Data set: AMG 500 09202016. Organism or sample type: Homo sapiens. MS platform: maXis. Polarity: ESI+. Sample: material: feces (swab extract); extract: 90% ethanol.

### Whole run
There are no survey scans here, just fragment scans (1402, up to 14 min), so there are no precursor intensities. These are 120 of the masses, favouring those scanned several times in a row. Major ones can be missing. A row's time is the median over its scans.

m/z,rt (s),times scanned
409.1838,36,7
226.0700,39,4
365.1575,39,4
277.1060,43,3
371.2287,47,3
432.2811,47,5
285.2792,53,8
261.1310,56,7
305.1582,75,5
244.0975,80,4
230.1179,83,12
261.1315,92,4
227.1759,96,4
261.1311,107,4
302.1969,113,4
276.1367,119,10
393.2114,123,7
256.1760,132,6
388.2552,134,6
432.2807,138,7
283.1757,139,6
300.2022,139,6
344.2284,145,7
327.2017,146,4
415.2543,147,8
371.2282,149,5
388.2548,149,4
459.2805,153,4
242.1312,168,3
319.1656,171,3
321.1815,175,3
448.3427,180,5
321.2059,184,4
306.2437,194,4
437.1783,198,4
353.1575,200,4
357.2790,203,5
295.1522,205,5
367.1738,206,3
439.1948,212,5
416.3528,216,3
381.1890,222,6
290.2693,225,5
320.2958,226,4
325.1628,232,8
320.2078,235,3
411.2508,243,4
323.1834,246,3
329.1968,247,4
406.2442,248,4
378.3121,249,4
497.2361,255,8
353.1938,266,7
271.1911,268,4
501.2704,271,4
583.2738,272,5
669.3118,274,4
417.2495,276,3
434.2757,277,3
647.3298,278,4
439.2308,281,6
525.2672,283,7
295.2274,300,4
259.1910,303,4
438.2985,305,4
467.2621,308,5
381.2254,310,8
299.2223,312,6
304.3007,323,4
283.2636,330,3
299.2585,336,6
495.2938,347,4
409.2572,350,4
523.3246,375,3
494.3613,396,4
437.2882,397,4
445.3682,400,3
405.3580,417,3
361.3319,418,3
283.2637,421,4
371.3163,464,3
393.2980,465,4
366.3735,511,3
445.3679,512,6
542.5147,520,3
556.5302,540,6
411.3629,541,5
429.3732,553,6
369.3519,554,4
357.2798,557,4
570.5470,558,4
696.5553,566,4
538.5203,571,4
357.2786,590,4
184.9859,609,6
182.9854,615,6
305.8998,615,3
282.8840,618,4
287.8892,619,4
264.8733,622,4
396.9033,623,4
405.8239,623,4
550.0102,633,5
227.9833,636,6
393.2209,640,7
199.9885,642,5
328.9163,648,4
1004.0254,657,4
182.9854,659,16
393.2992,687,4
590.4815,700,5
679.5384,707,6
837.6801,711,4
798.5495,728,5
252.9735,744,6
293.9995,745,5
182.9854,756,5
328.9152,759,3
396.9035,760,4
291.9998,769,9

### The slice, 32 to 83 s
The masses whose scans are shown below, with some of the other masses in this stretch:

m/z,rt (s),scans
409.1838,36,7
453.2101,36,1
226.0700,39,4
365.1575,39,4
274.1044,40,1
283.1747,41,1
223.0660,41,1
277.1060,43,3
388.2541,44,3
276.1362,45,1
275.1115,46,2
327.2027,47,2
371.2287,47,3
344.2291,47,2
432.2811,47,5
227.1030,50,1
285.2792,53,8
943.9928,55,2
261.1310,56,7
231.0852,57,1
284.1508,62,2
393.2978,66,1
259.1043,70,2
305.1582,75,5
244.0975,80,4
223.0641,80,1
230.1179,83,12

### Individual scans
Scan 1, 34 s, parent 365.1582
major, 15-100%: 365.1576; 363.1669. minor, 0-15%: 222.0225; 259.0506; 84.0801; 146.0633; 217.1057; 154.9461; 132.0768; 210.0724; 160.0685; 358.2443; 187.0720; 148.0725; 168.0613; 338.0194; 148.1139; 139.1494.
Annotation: Unknown.

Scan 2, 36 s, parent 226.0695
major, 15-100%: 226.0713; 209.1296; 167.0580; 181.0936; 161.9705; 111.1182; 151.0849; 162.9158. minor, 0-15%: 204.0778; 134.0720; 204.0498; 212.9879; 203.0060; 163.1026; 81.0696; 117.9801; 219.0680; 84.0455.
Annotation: Low-mass fragments fit 81.0696 C6H9+.

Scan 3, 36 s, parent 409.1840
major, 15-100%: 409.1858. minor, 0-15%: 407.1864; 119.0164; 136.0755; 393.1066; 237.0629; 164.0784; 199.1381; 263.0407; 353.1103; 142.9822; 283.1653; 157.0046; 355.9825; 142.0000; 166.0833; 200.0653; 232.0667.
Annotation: Low-mass fragments fit 136.0755 C8H10NO+. Often a marker: 136.0755 (tyrosine immonium); isomers are possible.

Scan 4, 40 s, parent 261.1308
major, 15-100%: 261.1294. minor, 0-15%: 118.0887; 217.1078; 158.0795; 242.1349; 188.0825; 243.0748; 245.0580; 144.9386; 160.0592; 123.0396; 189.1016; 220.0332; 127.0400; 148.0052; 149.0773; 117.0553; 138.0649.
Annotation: Unassigned.

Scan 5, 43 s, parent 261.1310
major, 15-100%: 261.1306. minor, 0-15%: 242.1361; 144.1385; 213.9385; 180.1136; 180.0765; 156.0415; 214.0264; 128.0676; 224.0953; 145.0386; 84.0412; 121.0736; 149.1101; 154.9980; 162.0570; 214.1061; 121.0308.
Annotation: Composition C10H22NaO6+; not identified further. This ion alone may not settle the call.

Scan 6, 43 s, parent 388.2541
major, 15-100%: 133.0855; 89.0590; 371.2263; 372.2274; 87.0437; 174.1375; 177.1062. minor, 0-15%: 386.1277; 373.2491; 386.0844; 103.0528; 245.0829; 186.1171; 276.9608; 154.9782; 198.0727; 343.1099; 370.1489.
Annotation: Neutral losses: NH3 to 371.2263. [M+NH4]+ of C16H34O9, probably Octaethylene glycol, OCCOCCOCCOCCOCCOCCOCCOCCO. Much of the strong signal is not assigned to this ion.

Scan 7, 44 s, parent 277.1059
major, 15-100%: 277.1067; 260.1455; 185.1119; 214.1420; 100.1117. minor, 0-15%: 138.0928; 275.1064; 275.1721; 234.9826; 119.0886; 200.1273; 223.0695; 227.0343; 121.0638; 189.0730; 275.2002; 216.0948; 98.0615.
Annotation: Low-mass fragments fit 100.1117 C6H14N+.

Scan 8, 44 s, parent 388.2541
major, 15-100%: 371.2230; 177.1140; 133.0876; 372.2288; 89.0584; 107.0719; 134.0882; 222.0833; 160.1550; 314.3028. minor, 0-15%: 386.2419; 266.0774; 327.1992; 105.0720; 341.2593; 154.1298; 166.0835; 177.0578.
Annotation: Best ion formula, uncertain: C16H38NO9+.

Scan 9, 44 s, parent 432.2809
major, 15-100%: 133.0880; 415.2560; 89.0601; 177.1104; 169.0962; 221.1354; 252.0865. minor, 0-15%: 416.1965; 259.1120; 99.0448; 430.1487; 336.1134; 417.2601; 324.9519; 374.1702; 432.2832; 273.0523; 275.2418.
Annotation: Best ion formula, uncertain: C18H42NO10+.

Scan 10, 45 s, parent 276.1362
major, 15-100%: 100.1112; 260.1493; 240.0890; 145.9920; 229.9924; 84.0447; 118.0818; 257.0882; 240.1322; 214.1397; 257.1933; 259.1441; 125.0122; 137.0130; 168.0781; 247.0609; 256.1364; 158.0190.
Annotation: Low-mass fragments fit 84.0447 C4H6NO+. Often a marker: 84.0447 (glutamate or glutamine fragment); isomers are possible.

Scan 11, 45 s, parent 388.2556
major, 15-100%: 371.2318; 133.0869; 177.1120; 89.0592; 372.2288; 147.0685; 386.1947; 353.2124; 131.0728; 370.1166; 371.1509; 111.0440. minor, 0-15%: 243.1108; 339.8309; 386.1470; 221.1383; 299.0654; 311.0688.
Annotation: Best ion formula, uncertain: C16H38NO9+. This scan alone may not settle the call.

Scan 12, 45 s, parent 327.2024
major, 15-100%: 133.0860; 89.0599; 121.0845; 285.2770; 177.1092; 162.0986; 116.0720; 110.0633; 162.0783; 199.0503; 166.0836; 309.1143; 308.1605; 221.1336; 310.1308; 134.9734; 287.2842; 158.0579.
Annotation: Low-mass fragments fit 133.0860 C6H13O3+, 89.0599 C4H9O2+. Often a marker: 133.0860 (polyethylene glycol unit), 89.0599 (polyethylene glycol unit); isomers are possible.

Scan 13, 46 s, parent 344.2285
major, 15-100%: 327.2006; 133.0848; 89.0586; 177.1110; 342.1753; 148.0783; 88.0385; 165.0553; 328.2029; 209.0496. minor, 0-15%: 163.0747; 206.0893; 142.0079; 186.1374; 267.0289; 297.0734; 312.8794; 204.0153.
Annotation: Neutral losses: NH3 to 327.2006. [M+NH4]+ of C14H30O8; best candidate, uncertain: heptaethylene glycol, OCCOCCOCCOCCOCCOCCOCCO.

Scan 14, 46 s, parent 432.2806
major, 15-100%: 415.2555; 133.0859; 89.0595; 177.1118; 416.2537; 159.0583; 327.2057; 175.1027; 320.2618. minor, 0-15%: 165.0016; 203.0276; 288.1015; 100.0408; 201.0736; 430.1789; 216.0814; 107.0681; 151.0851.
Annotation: Best ion formula, uncertain: C18H42NO10+.

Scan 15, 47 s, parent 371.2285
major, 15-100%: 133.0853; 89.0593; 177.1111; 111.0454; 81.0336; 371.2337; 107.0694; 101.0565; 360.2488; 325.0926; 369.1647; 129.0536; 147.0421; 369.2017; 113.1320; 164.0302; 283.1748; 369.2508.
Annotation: Appears at about the same time as scan 6, and the two masses fit one molecule, C16H34O9, as [M+NH4]+ there and [M+H]+ here. Without that clue: Low-mass fragments fit 113.1320 C8H17+, 89.0593 C4H9O2+, 81.0336 C5H5O+. Often a marker: 89.0593 (polyethylene glycol unit); isomers are possible.

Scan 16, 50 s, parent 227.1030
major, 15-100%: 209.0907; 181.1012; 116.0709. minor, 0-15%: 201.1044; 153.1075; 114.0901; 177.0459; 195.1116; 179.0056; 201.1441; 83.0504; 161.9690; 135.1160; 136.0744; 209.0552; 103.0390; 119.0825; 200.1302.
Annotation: Best ion formula, uncertain: C10H15N2O4+.

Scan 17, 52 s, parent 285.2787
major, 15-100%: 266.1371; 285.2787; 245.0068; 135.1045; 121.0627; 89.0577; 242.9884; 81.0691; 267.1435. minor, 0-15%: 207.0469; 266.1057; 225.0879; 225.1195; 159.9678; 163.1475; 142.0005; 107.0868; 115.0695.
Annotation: Composition C18H37O2+; not identified further. This scan alone may not settle the call. Much of the strong signal is not assigned to this ion.

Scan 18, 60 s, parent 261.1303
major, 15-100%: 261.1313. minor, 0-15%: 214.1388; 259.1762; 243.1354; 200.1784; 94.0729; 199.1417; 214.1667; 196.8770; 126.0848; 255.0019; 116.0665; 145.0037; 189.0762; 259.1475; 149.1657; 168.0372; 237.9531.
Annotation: No confident match or formula.

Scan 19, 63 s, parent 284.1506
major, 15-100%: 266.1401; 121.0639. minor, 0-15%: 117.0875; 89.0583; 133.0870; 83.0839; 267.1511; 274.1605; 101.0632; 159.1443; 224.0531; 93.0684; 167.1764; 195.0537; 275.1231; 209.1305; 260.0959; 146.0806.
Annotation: Neutral losses: H2O to 266.1401. Low-mass fragments fit 146.0806 C6H12NO3+.

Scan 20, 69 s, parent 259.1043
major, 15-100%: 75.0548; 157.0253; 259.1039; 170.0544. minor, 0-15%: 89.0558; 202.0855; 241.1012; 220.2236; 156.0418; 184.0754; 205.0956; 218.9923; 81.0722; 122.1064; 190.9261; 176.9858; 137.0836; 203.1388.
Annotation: Low-mass fragments fit 75.0548 C2H7N2O+.

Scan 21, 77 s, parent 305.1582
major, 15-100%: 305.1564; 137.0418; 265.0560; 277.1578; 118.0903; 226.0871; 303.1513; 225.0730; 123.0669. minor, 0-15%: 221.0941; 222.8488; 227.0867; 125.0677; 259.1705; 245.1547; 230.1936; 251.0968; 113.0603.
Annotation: Best ion formula, uncertain: C12H26NaO7+. This ion alone may not settle the call.

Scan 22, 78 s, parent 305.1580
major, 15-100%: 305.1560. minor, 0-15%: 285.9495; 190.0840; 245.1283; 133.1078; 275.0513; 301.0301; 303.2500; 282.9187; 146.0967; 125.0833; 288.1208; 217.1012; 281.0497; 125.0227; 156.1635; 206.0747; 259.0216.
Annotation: Best ion formula, uncertain: C12H26NaO7+. This ion alone may not settle the call.

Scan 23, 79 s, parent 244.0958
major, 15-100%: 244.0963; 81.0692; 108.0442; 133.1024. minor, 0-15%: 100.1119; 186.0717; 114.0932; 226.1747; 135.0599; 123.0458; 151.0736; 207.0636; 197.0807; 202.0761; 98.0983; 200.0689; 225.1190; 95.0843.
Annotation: Low-mass fragments fit 108.0442 C6H6NO+, 100.1119 C6H14N+.

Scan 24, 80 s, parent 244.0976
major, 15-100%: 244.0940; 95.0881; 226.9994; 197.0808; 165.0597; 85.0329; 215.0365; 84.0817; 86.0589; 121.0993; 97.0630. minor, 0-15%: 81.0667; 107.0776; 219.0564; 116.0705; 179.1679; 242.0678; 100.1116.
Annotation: Unknown.

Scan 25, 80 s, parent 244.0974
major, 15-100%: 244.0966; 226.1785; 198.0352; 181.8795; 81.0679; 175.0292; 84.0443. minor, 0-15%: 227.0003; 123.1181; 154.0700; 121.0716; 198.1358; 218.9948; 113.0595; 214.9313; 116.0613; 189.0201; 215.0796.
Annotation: Low-mass fragments fit 84.0443 C4H6NO+. Often a marker: 84.0443 (glutamate or glutamine fragment); isomers are possible.

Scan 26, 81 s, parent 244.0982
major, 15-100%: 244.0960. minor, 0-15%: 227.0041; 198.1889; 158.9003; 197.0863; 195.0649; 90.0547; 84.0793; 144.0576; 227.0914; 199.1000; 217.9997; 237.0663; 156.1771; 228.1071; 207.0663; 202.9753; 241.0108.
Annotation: Low-mass fragments fit 90.0547 C3H8NO2+.

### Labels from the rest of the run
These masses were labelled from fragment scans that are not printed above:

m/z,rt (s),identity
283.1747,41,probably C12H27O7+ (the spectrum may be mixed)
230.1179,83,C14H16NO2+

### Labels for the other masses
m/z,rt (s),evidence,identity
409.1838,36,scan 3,not assigned
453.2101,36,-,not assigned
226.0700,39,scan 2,not assigned
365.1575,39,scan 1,not assigned
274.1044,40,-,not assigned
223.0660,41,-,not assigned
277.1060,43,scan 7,not assigned
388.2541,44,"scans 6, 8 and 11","likely Octaethylene glycol, C16H34O9 [M+NH4]+ (the spectrum may be mixed), usually a lab contaminant"
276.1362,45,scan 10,not assigned
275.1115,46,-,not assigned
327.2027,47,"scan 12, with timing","probably [M+H]+ of the molecule that gives 344.2291 (tentatively heptaethylene glycol), usually a lab contaminant"
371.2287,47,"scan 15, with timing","probably [M+H]+ of the molecule that gives 388.2541 (likely Octaethylene glycol), usually a lab contaminant"
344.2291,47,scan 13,"tentatively heptaethylene glycol, C14H30O8 [M+NH4]+, usually a lab contaminant"
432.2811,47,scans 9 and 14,tentatively C18H42NO10+
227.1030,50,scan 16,tentatively C10H15N2O4+
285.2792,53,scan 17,probably C18H37O2+ (the spectrum may be mixed)
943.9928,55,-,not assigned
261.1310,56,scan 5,probably C10H22NaO6+
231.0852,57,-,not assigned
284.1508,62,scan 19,not assigned
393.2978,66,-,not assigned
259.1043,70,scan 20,not assigned
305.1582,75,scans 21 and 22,tentatively C12H26NaO7+
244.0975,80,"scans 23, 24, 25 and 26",not assigned
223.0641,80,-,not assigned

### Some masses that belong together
- At 44 s, 2 masses probably come from one molecule, likely Octaethylene glycol (C16H34O9), usually a lab contaminant: 388.2541 [M+NH4]+ and 371.2287 [M+H]+.
- At 47 s, 2 masses probably come from one molecule, tentatively heptaethylene glycol (C14H30O8), usually a lab contaminant: 344.2291 [M+NH4]+ and 327.2027 [M+H]+.